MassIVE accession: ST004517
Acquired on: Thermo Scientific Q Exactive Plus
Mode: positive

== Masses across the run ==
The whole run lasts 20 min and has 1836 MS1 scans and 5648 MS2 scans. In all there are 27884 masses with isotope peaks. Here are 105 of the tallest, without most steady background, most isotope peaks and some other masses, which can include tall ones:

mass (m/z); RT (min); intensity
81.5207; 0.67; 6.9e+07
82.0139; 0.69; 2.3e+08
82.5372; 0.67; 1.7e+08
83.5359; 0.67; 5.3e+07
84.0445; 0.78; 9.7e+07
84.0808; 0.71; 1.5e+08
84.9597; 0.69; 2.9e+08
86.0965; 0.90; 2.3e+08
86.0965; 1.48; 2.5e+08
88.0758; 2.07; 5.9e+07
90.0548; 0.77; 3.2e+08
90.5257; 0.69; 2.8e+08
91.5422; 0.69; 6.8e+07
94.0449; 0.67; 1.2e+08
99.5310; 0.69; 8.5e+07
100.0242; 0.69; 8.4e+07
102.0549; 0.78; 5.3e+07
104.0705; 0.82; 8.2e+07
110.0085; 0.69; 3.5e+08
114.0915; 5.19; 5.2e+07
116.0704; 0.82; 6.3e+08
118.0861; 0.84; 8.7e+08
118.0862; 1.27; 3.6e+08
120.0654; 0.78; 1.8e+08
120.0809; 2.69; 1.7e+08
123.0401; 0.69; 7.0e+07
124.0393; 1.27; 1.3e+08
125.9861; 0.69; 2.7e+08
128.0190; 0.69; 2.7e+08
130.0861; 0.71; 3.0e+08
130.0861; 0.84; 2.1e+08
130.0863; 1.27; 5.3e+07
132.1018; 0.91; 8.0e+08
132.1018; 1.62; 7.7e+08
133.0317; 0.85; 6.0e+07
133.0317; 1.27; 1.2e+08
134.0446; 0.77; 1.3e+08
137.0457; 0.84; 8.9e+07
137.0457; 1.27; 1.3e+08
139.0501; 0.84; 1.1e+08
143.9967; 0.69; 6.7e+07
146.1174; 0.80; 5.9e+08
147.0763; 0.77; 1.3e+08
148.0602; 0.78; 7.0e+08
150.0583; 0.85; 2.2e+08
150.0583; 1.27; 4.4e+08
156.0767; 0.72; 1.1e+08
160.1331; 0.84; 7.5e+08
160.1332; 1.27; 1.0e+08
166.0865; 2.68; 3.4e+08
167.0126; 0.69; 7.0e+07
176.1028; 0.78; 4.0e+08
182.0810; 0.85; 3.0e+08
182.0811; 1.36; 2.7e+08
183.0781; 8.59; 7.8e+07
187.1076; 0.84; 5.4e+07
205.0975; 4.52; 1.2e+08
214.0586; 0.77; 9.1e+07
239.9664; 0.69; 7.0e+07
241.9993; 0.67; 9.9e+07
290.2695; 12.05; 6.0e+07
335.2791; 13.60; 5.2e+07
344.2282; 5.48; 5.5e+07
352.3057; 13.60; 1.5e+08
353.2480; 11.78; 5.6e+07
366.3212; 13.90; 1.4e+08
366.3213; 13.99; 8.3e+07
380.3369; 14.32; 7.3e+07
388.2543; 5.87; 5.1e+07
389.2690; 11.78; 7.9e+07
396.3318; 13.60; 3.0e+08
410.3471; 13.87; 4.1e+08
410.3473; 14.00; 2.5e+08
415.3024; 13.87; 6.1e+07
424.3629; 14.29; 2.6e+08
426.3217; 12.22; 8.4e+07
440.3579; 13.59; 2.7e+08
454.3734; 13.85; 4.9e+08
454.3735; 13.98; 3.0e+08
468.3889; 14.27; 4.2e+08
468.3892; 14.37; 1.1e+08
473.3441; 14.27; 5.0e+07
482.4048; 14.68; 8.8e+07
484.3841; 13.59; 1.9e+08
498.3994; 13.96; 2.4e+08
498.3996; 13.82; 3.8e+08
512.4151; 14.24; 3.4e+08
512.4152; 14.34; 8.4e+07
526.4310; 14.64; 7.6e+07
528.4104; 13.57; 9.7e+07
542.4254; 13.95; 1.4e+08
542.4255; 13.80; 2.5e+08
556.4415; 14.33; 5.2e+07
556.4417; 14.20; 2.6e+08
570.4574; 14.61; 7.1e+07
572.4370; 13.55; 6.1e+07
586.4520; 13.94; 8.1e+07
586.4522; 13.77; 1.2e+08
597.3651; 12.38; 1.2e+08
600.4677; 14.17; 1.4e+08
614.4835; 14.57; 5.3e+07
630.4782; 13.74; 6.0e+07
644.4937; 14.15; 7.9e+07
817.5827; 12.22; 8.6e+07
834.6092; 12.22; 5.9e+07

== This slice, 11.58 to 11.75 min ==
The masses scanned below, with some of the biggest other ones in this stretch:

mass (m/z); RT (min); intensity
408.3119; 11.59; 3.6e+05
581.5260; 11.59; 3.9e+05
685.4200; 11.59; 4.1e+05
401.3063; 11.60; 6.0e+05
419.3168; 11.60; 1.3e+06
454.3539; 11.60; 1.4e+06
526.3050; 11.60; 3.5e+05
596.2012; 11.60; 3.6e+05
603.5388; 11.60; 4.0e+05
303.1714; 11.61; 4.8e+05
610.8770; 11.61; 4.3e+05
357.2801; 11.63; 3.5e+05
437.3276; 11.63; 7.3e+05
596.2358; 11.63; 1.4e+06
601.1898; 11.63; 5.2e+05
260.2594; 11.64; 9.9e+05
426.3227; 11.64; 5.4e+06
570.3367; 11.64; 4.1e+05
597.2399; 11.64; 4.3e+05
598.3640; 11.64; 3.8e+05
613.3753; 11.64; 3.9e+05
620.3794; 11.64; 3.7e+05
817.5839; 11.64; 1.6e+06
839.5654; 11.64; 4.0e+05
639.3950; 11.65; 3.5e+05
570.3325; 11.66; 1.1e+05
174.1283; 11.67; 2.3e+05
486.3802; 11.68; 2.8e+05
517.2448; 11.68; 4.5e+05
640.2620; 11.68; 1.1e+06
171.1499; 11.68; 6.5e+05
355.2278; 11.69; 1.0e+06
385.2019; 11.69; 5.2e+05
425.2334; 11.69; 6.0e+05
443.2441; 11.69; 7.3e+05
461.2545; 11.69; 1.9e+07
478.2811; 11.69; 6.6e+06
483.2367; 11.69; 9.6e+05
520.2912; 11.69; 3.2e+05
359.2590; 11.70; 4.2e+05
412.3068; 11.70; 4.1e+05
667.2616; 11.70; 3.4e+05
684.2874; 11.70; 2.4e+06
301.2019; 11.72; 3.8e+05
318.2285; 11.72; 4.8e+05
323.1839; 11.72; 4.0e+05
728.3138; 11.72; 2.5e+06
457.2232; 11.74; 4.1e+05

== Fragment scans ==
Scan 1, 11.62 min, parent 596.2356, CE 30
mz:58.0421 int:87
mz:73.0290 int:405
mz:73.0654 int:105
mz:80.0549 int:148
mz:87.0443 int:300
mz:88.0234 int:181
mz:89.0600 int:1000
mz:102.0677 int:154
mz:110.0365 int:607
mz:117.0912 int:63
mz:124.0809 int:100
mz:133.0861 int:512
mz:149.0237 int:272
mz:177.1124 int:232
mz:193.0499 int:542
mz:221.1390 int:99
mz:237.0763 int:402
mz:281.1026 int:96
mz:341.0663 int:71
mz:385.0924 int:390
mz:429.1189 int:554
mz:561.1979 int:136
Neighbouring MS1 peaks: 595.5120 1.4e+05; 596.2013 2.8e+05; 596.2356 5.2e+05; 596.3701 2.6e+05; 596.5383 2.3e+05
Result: Tentative composition C28H38NO13+. Estimated probability 0.50. The spectrum may be mixed.
Annotated peaks: 73.0290 = C3H5O2+ | 73.0654 = C4H9O+ | 87.0443 = C4H7O2+ | 89.0600 = C4H9O2+ | 110.0365 = C6H6O2+• | 117.0912 = C6H13O2+ | 133.0861 = C6H13O3+ | 149.0237 = C8H5O3+ | 177.1124 = C8H17O4+ | 193.0499 = C10H9O4+ | 221.1390 = C10H21O5+ | 237.0763 = C12H13O5+ | 281.1026 = C14H17O6+ | 561.1979 = C28H33O12+ loss of H2O + NH3

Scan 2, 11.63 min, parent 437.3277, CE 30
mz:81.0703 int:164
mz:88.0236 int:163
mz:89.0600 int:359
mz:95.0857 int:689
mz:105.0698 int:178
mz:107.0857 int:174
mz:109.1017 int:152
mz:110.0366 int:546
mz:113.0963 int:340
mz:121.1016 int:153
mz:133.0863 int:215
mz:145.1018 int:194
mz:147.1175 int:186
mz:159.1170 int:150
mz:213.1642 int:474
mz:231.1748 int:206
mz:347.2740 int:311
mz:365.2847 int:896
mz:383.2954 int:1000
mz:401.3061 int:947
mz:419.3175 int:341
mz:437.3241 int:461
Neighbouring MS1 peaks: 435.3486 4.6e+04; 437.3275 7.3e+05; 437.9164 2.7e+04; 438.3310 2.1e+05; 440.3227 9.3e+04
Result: Likely formula C26H44O5 ([M+H]+, ion C26H45O5+). Estimated probability 0.83. Likely class: Steroids and steroid derivatives.
Annotated peaks: 81.0703 = C6H9+ | 95.0857 = C7H11+ | 105.0698 = C8H9+ | 107.0857 = C8H11+ | 109.1017 = C8H13+ | 110.0366 = C6H6O2+• | 113.0963 = C7H13O+ | 121.1016 = C9H13+ | 145.1018 = C11H13+ | 147.1175 = C11H15+ | 159.1170 = C12H15+ | 213.1642 = C16H21+ | 231.1748 = C16H23O+ | 347.2740 = C26H35+ | 365.2847 = C26H37O+ | 383.2954 = C26H39O2+ loss of 3 H2O | 401.3061 = C26H41O3+ loss of 2 H2O | 419.3175 = C26H43O4+ loss of H2O | 437.3241 = C26H45O5+ precursor

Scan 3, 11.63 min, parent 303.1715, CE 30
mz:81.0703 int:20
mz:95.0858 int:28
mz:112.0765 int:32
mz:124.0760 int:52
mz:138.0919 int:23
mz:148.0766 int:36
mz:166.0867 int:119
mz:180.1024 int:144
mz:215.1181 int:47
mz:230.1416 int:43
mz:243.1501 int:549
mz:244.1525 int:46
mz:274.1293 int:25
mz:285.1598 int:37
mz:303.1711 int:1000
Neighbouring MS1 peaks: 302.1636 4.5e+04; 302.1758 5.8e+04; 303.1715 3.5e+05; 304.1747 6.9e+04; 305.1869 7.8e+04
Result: Tentatively CCC1=C(C)C(=O)NC1=Cc1[nH]c(C)c(CCC(=O)O)c1C or a related isomer (C17H22N2O3, [M+H]+). Estimated probability 0.51. Likely class: Tetrapyrroles and derivatives.
Annotated peaks: 95.0858 = C7H11+ | 112.0765 = C6H10NO+ | 124.0760 = C7H10NO+ | 138.0919 = C8H12NO+ | 148.0766 = C9H10NO+ | 166.0867 = C9H12NO2+ | 180.1024 = C10H14NO2+ | 215.1181 = C13H15N2O+ loss of C4H8O2 | 243.1501 = C15H19N2O+ loss of C2H4O2 | 285.1598 = C17H21N2O2+ loss of H2O | 303.1711 = C17H23N2O3+ precursor
Candidates for C17H22N2O3 [M+H]+, with the chance of each: CCC1=C(C)C(=O)NC1=Cc1[nH]c(C)c(CCC(=O)O)c1C (0.29) | CCC1=C(CC)C(=Cc2[nH]cc(CCC(=O)O)c2C)NC1=O (0.05) | CCC1=C(C)C(=O)NC1=Cc1cc(C)c(CCCC(=O)O)[nH]1 (0.04) | none of these (0.62)

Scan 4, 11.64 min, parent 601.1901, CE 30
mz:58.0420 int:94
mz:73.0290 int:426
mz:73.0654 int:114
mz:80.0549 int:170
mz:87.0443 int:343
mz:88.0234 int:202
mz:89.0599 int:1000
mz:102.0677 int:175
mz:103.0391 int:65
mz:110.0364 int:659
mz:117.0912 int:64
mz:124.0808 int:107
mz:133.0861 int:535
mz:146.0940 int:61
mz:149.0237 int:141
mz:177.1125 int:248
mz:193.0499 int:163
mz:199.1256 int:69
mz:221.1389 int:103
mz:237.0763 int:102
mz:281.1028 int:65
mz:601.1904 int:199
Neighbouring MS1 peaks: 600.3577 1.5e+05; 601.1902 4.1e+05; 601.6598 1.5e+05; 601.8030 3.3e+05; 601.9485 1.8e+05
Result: Tentative composition C28H34NaO13+. Another ion of the same compound would help confirm this. Estimated probability 0.69. The spectrum may be mixed.
Annotated peaks: 73.0290 = C3H5O2+ | 73.0654 = C4H9O+ | 87.0443 = C4H7O2+ | 89.0599 = C4H9O2+ | 103.0391 = C4H7O3+ | 110.0364 = C6H6O2+• | 117.0912 = C6H13O2+ | 133.0861 = C6H13O3+ | 149.0237 = C8H5O3+ | 177.1125 = C8H17O4+ | 193.0499 = C10H9O4+ | 221.1389 = C10H21O5+ | 237.0763 = C12H13O5+ | 281.1028 = C14H17O6+ | 601.1904 = C28H34NaO13+ precursor

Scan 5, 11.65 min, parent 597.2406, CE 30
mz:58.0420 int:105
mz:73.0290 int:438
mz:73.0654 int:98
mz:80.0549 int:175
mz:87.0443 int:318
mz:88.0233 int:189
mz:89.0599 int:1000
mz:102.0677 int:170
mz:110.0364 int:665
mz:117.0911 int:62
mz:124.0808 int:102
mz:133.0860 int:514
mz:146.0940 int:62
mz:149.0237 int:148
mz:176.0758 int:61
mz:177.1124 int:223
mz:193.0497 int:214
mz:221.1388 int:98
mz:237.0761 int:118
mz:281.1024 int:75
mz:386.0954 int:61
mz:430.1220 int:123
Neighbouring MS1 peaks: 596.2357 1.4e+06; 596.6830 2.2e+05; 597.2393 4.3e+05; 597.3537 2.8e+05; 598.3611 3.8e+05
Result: Low-mass fragments fit 133.0860 C6H13O3+, 117.0911 C6H13O2+, 89.0599 C4H9O2+, 87.0443 C4H7O2+, 73.0654 C4H9O+, 73.0290 C3H5O2+. Possible markers: 133.0860 (polyethylene glycol unit), 89.0599 (polyethylene glycol unit). No confident formula. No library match. The spectrum may be mixed.

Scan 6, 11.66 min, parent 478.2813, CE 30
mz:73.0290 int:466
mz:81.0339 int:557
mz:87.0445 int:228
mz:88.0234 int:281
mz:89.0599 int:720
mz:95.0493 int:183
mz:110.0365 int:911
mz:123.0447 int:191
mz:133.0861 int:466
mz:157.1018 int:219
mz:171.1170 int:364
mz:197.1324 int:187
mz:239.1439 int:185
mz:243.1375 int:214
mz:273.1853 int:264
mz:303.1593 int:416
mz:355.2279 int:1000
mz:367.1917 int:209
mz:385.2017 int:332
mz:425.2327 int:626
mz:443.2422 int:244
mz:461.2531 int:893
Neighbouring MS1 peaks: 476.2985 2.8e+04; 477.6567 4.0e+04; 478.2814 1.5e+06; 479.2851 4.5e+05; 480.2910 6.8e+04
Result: Likely formula C26H36O7 ([M+NH4]+, ion C26H40NO7+). Another ion of the same compound would help confirm this. Estimated probability 0.80.
Annotated peaks: 73.0290 = C3H5O2+ | 81.0339 = C5H5O+ | 87.0445 = C4H7O2+ | 95.0493 = C6H7O+ | 110.0365 = C6H6O2+• | 123.0447 = C7H7O2+ | 157.1018 = C12H13+ | 171.1170 = C13H15+ | 197.1324 = C15H17+ | 239.1439 = C17H19O+ | 243.1375 = C16H19O2+ | 273.1853 = C18H25O2+ | 303.1593 = C18H23O4+ | 355.2279 = C23H31O3+ | 367.1917 = C23H27O4+ | 385.2017 = C23H29O5+ | 425.2327 = C26H33O5+ loss of 2 H2O + NH3 | 443.2422 = C26H35O6+ loss of H2O + NH3 | 461.2531 = C26H37O7+ loss of NH3

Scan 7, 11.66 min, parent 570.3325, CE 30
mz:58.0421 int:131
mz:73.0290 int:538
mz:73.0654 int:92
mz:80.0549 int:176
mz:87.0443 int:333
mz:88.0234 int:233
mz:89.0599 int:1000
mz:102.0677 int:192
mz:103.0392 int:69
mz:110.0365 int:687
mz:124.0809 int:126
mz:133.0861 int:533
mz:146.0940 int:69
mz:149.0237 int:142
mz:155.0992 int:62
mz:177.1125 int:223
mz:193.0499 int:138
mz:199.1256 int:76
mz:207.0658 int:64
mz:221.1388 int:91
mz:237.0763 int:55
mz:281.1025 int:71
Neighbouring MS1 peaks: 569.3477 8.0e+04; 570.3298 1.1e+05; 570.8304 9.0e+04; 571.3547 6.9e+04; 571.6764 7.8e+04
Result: Low-mass fragments fit 133.0861 C6H13O3+, 103.0392 C4H7O3+, 89.0599 C4H9O2+, 87.0443 C4H7O2+, 73.0654 C4H9O+, 73.0290 C3H5O2+. Possible markers: 133.0861 (polyethylene glycol unit), 89.0599 (polyethylene glycol unit). Candidate ion formulas, none certain: C27H54ClNO7P+, score 0.13. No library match. The spectrum may be mixed.

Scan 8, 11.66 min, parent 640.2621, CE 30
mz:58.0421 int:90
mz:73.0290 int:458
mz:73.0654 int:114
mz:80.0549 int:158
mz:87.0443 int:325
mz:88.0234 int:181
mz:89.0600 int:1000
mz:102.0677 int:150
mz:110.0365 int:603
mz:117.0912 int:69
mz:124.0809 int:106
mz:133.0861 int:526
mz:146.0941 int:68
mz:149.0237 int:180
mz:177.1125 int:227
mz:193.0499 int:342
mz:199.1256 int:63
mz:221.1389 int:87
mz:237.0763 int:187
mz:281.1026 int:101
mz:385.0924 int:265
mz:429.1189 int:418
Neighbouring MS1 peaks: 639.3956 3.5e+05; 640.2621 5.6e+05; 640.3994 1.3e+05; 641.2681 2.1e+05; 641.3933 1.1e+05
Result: Low-mass fragments fit 133.0861 C6H13O3+, 117.0912 C6H13O2+, 89.0600 C4H9O2+, 87.0443 C4H7O2+, 73.0654 C4H9O+, 73.0290 C3H5O2+. Possible markers: 133.0861 (polyethylene glycol unit), 89.0600 (polyethylene glycol unit). No confident formula. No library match. The spectrum may be mixed.

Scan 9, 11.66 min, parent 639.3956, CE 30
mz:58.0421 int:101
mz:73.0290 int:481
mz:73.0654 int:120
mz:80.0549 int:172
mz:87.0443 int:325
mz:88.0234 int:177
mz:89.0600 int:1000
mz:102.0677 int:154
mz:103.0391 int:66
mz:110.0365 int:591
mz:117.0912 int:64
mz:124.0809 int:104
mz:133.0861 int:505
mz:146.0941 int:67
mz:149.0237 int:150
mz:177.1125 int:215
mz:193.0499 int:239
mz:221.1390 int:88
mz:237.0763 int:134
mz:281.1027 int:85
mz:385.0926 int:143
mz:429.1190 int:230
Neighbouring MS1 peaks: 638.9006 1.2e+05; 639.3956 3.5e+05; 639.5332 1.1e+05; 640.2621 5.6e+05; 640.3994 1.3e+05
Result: Candidate ion formulas, none certain: C31H59O13+, score 0.50. If right, neutral C31H58O13, [M+H]+. Under C31H59O13+: fragment formulas: 281.1027 C14H17O6+, 237.0763 C12H13O5+, 221.1390 C10H21O5+, 193.0499 C10H9O4+, 177.1125 C8H17O4+, 149.0237 C8H5O3+, 133.0861 C6H13O3+, 117.0912 C6H13O2+, 103.0391 C4H7O3+, 89.0600 C4H9O2+, 87.0443 C4H7O2+, 73.0654 C4H9O+, 73.0290 C3H5O2+. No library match. The spectrum may be mixed.

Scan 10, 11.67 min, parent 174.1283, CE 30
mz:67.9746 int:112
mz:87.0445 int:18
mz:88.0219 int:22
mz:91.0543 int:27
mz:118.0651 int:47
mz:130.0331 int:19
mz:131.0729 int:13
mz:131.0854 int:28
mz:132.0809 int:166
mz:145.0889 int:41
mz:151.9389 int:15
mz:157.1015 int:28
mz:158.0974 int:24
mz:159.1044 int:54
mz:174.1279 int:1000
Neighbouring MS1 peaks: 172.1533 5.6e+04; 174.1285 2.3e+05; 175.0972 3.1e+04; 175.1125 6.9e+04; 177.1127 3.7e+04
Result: [M+H]+ of C12H15N; probably 2,2,4-Trimethyl-1,2-dihydroquinoline, CC1=CC(C)(C)Nc2ccccc21 or a near isomer. Estimated probability 0.84. Likely class: Quinolines and derivatives.
Annotated peaks: 91.0543 = C7H7+ loss of C5H9N | 118.0651 = C8H8N+ loss of C4H8 | 131.0854 = C10H11+ loss of C2H5N | 132.0809 = C9H10N+ loss of C3H6 | 145.0889 = C10H11N+• | 157.1015 = C12H13+ loss of NH3 | 158.0974 = C11H12N+ loss of CH4 | 159.1044 = C11H13N+• | 174.1279 = C12H16N+ precursor
Candidates for C12H15N [M+H]+, with the chance of each: 2,2,4-Trimethyl-1,2-dihydroquinoline, CC1=CC(C)(C)Nc2ccccc21 (0.44) | none of these (0.56)

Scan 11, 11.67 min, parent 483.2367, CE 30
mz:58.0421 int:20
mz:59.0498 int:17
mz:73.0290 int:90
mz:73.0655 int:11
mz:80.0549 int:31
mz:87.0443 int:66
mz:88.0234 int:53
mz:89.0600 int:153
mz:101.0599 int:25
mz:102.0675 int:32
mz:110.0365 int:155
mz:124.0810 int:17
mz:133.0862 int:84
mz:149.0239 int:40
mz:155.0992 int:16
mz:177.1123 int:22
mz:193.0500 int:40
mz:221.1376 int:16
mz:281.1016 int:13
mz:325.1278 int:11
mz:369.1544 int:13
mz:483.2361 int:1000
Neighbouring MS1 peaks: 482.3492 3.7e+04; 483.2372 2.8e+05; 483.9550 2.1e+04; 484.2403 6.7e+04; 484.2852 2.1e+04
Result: Elutes with scan 6, and together they fit one molecule, C26H36O7, as [M+NH4]+ there and [M+Na]+ here. So this ion is probably C26H36NaO7+.
Annotated peaks: 59.0498 = C3H7O+ | 73.0290 = C3H5O2+ | 73.0655 = C4H9O+ | 87.0443 = C4H7O2+ | 101.0599 = C5H9O2+ | 110.0365 = C6H6O2+• | 149.0239 = C8H5O3+ | 193.0500 = C10H9O4+ | 281.1016 = C14H17O6+ | 325.1278 = C16H21O7+ | 483.2361 = C26H36NaO7+ precursor

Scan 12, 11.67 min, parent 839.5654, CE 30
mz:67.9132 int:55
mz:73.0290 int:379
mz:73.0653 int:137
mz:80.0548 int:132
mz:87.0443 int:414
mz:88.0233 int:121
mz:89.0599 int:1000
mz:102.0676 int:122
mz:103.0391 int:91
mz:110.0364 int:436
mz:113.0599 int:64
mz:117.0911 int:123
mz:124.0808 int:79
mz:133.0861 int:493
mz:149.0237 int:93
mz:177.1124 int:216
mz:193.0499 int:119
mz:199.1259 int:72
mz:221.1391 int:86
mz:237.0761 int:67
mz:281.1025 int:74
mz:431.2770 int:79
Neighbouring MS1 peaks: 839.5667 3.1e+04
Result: [2M+Na]+ of C24H40O5; probably cholic acid, CC(CCC(=O)O)C1CCC2C3C(O)CC4CC(O)CCC4(C)C3CC(O)C12C or a near isomer. Another ion of the same compound would help confirm this. Estimated probability 0.76.
Annotated peaks: 73.0290 = C3H5O2+ | 73.0653 = C4H9O+ | 87.0443 = C4H7O2+ | 103.0391 = C4H7O3+ | 110.0364 = C6H6O2+• | 113.0599 = C6H9O2+ | 117.0911 = C6H13O2+ | 149.0237 = C8H5O3+ | 193.0499 = C10H9O4+ | 237.0761 = C12H13O5+ | 281.1025 = C14H17O6+ | 431.2770 = C24H40NaO5+

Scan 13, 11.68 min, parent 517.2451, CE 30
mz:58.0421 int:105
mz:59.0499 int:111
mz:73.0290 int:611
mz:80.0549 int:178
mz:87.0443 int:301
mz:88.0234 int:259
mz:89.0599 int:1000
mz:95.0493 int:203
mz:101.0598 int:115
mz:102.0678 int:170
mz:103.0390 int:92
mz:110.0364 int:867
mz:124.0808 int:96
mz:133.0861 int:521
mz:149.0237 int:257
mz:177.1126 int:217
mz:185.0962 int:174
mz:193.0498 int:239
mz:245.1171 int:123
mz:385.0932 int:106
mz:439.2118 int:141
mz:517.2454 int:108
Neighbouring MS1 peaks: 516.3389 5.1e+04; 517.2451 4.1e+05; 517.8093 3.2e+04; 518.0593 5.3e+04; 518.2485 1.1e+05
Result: Low-mass fragments fit 133.0861 C6H13O3+, 103.0390 C4H7O3+, 101.0598 C5H9O2+, 95.0493 C6H7O+, 89.0599 C4H9O2+, 87.0443 C4H7O2+, 73.0290 C3H5O2+, 59.0499 C3H7O+. Possible markers: 133.0861 (polyethylene glycol unit), 89.0599 (polyethylene glycol unit). Candidate ion formulas, none certain: C28H37O9+, score 0.29. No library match.

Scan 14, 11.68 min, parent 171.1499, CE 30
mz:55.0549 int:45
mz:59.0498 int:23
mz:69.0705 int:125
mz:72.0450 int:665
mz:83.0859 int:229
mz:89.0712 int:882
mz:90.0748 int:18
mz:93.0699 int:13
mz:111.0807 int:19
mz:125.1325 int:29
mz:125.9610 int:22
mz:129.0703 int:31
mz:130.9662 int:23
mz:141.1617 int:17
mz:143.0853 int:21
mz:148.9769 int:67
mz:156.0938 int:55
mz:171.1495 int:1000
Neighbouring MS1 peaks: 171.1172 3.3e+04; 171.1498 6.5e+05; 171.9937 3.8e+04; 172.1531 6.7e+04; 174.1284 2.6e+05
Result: Likely formula C9H18N2O ([M+H]+, ion C9H19N2O+). Estimated probability 0.89.
Annotated peaks: 55.0549 = C4H7+ | 69.0705 = C5H9+ | 72.0450 = C3H6NO+ loss of C6H13N | 83.0859 = C6H11+ loss of C3H8N2O | 89.0712 = C3H9N2O+ loss of C6H10 | 171.1495 = C9H19N2O+ precursor
Candidates for C9H18N2O [M+H]+, with the chance of each: 3-Cyclohexyl-1,1-dimethylurea, CN(C)C(=O)NC1CCCCC1 (0.28) | none of these (0.72)

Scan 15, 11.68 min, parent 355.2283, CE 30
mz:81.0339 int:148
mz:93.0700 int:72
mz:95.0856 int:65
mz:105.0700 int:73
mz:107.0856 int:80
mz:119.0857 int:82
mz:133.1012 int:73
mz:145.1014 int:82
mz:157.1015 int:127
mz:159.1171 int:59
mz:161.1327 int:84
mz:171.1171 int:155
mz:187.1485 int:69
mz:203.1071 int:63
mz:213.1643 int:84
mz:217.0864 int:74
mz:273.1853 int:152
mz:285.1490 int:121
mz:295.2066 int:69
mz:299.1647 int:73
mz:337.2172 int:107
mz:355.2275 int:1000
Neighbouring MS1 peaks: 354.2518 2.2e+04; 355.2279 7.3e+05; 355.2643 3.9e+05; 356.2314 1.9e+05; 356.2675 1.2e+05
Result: Elutes with scan 6, whose fragments include this mass, so it may be a piece formed before the scan. From this scan alone: Ion formula C23H31O3+; adduct and structure open. Estimated probability 0.98.
Annotated peaks: 81.0339 = C5H5O+ | 93.0700 = C7H9+ | 95.0856 = C7H11+ | 105.0700 = C8H9+ | 107.0856 = C8H11+ | 119.0857 = C9H11+ | 133.1012 = C10H13+ | 145.1014 = C11H13+ | 157.1015 = C12H13+ | 159.1171 = C12H15+ | 161.1327 = C12H17+ | 171.1171 = C13H15+ | 187.1485 = C14H19+ | 203.1071 = C13H15O2+ | 213.1643 = C16H21+ | 217.0864 = C13H13O3+ | 273.1853 = C18H25O2+ loss of C5H6O | 285.1490 = C18H21O3+ loss of C5H10 | 295.2066 = C21H27O+ loss of C2H4O2 | 299.1647 = C19H23O3+ loss of C4H8 | 337.2172 = C23H29O2+ loss of H2O | 355.2275 = C23H31O3+ precursor

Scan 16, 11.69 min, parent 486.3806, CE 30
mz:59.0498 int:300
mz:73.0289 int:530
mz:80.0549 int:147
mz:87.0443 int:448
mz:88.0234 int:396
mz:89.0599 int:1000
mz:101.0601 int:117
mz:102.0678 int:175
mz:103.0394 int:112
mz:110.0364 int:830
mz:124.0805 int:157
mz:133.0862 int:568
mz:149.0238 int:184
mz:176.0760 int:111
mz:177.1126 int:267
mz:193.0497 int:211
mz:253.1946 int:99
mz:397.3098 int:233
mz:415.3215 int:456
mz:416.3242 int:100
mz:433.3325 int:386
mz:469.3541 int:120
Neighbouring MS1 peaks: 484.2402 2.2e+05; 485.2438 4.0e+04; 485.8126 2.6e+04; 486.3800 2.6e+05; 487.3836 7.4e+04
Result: Precursor loses NH3 to 469.3541. Candidate ion formulas, none certain: C27H52NO6+, score 0.73. If right, neutral C27H48O6, [M+NH4]+. Under C27H52NO6+: fragment formulas: 469.3541 C27H49O6+, 433.3325 C27H45O4+, 415.3215 C27H43O3+, 397.3098 C27H41O2+, 253.1946 C19H25+, 193.0497 C10H9O4+, 149.0238 C8H5O3+, 103.0394 C4H7O3+, 101.0601 C5H9O2+, 87.0443 C4H7O2+, 73.0289 C3H5O2+, 59.0498 C3H7O+. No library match.

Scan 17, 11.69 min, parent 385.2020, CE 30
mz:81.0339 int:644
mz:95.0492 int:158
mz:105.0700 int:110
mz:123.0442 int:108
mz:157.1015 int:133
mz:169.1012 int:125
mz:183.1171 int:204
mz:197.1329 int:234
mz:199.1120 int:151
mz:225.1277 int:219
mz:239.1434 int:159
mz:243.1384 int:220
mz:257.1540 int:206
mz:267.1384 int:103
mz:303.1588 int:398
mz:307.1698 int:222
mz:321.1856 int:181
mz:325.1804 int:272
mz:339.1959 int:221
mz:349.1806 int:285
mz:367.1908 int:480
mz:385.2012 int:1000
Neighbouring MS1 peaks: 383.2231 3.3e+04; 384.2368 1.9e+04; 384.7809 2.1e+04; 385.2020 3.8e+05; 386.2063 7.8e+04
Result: Comes out with scan 6, which has this ion among its fragments, so it may be a piece formed before the scan. Going by this scan only: Ion formula C23H29O5+; adduct and structure open. Estimated probability 0.97.
Annotated peaks: 81.0339 = C5H5O+ | 95.0492 = C6H7O+ | 105.0700 = C8H9+ | 123.0442 = C7H7O2+ | 157.1015 = C12H13+ | 169.1012 = C13H13+ | 183.1171 = C14H15+ | 197.1329 = C15H17+ | 199.1120 = C14H15O+ | 225.1277 = C16H17O+ | 239.1434 = C17H19O+ | 243.1384 = C16H19O2+ | 257.1540 = C17H21O2+ | 267.1384 = C18H19O2+ | 303.1588 = C18H23O4+ loss of C5H6O | 307.1698 = C21H23O2+ loss of C2H6O3 | 321.1856 = C22H25O2+ loss of CH2O2 + H2O | 325.1804 = C21H25O3+ loss of C2H4O2 | 339.1959 = C22H27O3+ loss of CH2O2 | 349.1806 = C23H25O3+ loss of 2 H2O | 367.1908 = C23H27O4+ loss of H2O | 385.2012 = C23H29O5+ precursor

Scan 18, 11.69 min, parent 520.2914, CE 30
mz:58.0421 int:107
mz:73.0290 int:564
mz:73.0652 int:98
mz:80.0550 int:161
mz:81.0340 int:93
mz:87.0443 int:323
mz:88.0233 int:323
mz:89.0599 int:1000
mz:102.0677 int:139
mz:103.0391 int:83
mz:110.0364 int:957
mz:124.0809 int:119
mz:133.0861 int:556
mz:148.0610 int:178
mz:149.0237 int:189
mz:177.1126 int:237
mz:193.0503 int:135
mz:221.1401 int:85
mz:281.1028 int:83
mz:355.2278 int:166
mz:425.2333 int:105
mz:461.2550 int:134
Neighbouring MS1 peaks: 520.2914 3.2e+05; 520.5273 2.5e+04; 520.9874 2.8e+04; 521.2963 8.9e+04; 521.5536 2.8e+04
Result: Candidate ion formulas, none certain: C28H42NO8+, score 0.76. Under C28H42NO8+: peaks explained: 461.2550 C26H37O7+, 425.2333 C26H33O5+, 355.2278 C23H31O3+, 281.1028 C14H17O6+, 193.0503 C10H9O4+, 149.0237 C8H5O3+, 103.0391 C4H7O3+, 87.0443 C4H7O2+, 81.0340 C5H5O+, 73.0652 C4H9O+, 73.0290 C3H5O2+. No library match.

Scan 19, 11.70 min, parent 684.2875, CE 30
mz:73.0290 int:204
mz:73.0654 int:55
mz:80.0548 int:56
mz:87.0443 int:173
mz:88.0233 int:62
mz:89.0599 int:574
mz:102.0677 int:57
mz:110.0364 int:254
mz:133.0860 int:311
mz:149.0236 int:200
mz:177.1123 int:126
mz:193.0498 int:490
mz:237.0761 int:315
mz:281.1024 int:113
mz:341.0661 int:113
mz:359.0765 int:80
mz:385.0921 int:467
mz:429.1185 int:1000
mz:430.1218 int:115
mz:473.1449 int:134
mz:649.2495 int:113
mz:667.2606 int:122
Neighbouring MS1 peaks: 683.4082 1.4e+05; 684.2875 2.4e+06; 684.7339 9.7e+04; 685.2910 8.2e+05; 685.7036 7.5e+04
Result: Tentative composition C32H46NO15+. Estimated probability 0.68.
Annotated peaks: 73.0290 = C3H5O2+ | 73.0654 = C4H9O+ | 87.0443 = C4H7O2+ | 89.0599 = C4H9O2+ | 110.0364 = C6H6O2+• | 133.0860 = C6H13O3+ | 149.0236 = C8H5O3+ | 177.1123 = C8H17O4+ | 193.0498 = C10H9O4+ | 237.0761 = C12H13O5+ | 281.1024 = C14H17O6+ | 341.0661 = C18H13O7+ | 359.0765 = C18H15O8+ | 649.2495 = C32H41O14+ loss of H2O + NH3 | 667.2606 = C32H43O15+ loss of NH3

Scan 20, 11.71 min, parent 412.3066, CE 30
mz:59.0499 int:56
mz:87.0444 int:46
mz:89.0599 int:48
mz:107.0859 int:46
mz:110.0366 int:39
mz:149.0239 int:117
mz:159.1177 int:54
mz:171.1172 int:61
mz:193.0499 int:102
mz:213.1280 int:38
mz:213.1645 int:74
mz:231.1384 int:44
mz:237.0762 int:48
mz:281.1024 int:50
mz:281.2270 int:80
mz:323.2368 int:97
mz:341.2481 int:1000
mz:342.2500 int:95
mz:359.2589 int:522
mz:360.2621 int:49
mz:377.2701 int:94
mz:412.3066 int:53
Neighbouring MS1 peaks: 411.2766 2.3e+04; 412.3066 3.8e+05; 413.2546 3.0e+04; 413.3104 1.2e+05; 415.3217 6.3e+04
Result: [M+NH4]+ of C23H38O5; probably Norcholic acid, CC(CC(=O)O)C1CCC2C3C(O)CC4CC(O)CCC4(C)C3CC(O)C12C or a near isomer. Estimated probability 0.75. Likely class: Steroids and steroid derivatives.
Annotated peaks: 59.0499 = C3H7O+ | 87.0444 = C4H7O2+ | 107.0859 = C8H11+ | 149.0239 = C8H5O3+ | 159.1177 = C12H15+ | 171.1172 = C13H15+ | 193.0499 = C10H9O4+ | 213.1645 = C16H21+ | 281.2270 = C21H29+ | 323.2368 = C23H31O+ | 341.2481 = C23H33O2+ | 359.2589 = C23H35O3+ loss of 2 H2O + NH3 | 377.2701 = C23H37O4+ loss of H2O + NH3 | 412.3066 = C23H42NO5+ precursor
Candidates for C23H38O5 [M+NH4]+, with the chance of each: Norcholic acid, CC(CC(=O)O)C1CCC2C3C(O)CC4CC(O)CCC4(C)C3CC(O)C12C (0.28) | CC(CCC(=O)O)C1CCC2C1C(O)CC1C2C(O)CC2CC(O)CCC21C (0.07) | CC(CCC(=O)O)C1CCC2C3C(O)CC4CC(O)CCC4C3CC(O)C12C (0.05) | Noravicholic acid, CC(CC(=O)O)C1C(O)CC2C3C(O)CC4CC(O)CCC4(C)C3CCC21C (0.03) | none of these (0.57)

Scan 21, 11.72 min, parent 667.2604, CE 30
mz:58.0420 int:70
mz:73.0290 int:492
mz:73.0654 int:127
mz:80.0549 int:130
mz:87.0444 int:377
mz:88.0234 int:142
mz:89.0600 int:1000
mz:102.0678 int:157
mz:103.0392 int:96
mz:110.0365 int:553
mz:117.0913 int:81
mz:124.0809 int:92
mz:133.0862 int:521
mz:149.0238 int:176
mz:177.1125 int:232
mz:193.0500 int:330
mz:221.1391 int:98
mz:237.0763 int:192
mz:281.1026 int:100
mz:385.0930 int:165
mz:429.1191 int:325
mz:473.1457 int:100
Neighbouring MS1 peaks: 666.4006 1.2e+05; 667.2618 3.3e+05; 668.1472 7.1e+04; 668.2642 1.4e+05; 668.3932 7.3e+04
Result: Appears at about the same time as scan 19, which has this ion among its fragments, so it may be a piece broken off in the ion source. Going by this scan only: Tentative composition C32H43O15+. Estimated probability 0.52. The spectrum may be mixed.
Annotated peaks: 73.0290 = C3H5O2+ | 73.0654 = C4H9O+ | 87.0444 = C4H7O2+ | 89.0600 = C4H9O2+ | 103.0392 = C4H7O3+ | 110.0365 = C6H6O2+• | 117.0913 = C6H13O2+ | 133.0862 = C6H13O3+ | 149.0238 = C8H5O3+ | 177.1125 = C8H17O4+ | 193.0500 = C10H9O4+ | 221.1391 = C10H21O5+ | 237.0763 = C12H13O5+ | 281.1026 = C14H17O6+ | 385.0930 = C20H17O8+ | 429.1191 = C22H21O9+ | 473.1457 = C24H25O10+

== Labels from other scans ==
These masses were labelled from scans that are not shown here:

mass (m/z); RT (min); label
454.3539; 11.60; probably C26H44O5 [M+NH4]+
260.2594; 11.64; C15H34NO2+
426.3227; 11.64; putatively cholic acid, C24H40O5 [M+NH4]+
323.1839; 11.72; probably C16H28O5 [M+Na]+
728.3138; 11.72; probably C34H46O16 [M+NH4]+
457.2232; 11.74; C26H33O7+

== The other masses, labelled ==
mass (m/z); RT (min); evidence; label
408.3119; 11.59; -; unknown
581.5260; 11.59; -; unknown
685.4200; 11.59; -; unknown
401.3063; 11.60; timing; probably [M+H-2H2O]+ of the molecule that gives 454.3539 (C26H44O5)
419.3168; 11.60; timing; probably [M+H-H2O]+ of the molecule that gives 454.3539 (C26H44O5)
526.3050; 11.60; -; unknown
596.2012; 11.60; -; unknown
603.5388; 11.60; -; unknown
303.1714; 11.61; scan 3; tentatively CCC1=C(C)C(=O)NC1=Cc1[nH]c(C)c(CCC(=O)O)c1C or an isomer, C17H22N2O3 [M+H]+
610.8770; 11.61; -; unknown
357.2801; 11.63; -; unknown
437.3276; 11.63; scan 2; probably C26H44O5 [M+H]+
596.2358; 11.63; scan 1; tentatively C28H38NO13+ (the spectrum may be mixed)
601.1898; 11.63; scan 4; tentatively C28H34NaO13+ (the spectrum may be mixed)
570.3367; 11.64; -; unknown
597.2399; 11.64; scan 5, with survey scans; probably an isotope peak of 596.2358
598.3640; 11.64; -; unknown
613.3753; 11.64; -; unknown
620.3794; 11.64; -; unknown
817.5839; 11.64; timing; probably [2M+H]+ of the molecule that gives 426.3227 (putatively cholic acid)
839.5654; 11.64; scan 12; likely cholic acid or an isomer, C24H40O5 [2M+Na]+
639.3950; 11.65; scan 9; unknown
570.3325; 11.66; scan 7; unknown
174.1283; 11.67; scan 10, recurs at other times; likely 2,2,4-Trimethyl-1,2-dihydroquinoline or an isomer, C12H15N [M+H]+, usually a lab contaminant (perhaps background, or a peak's tail)
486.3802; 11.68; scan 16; unknown
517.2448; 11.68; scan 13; unknown
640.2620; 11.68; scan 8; unknown
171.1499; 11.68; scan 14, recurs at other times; probably C9H18N2O [M+H]+ (perhaps background, or a peak's tail)
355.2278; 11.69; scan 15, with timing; C23H31O3+, probably an in-source fragment of the molecule that gives 478.2811 (C26H36O7)
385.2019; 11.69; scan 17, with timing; C23H29O5+, probably an in-source fragment of the molecule that gives 478.2811 (C26H36O7)
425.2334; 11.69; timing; probably [M+H-2H2O]+ of the molecule that gives 478.2811 (C26H36O7)
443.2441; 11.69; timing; probably [M+H-H2O]+ of the molecule that gives 478.2811 (C26H36O7)
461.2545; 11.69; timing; probably [M+H]+ of the molecule that gives 478.2811 (C26H36O7)
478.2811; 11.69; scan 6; probably C26H36O7 [M+NH4]+
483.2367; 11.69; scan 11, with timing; probably [M+Na]+ of the molecule that gives 478.2811 (C26H36O7)
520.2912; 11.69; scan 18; unknown
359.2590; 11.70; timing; probably [M+H-2H2O]+ of the molecule that gives 412.3068 (likely Norcholic acid or an isomer)
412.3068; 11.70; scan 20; likely Norcholic acid or an isomer, C23H38O5 [M+NH4]+
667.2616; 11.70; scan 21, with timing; C32H43O15+, probably an in-source fragment of the molecule that gives 684.2874 (tentatively C32H46NO15+)
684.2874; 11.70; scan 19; tentatively C32H46NO15+
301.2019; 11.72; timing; probably [M+H]+ of the molecule that gives 323.1839 (C16H28O5)
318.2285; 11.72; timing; probably [M+NH4]+ of the molecule that gives 323.1839 (C16H28O5)

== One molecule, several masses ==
- At 11.60 min, 3 masses probably come from one molecule, C26H44O5: 454.3539 [M+NH4]+, 419.3168 [M+H-H2O]+ and 401.3063 [M+H-2H2O]+.
- At 11.64 min, 2 masses probably come from one molecule, putatively cholic acid (C24H40O5): 426.3227 [M+NH4]+ and 817.5839 [2M+H]+.
- At 11.69 min, 7 masses probably come from one molecule, C26H36O7: 478.2811 [M+NH4]+, 461.2545 [M+H]+, 483.2367 [M+Na]+, 443.2441 [M+H-H2O]+, 425.2334 [M+H-2H2O]+, 355.2278 fragment and 385.2019 fragment.
- At 11.70 min, 2 masses probably come from one molecule, likely Norcholic acid or an isomer (C23H38O5): 412.3068 [M+NH4]+ and 359.2590 [M+H-2H2O]+.
- At 11.72 min, 3 masses probably come from one molecule, C16H28O5: 323.1839 [M+Na]+, 301.2019 [M+H]+ and 318.2285 [M+NH4]+.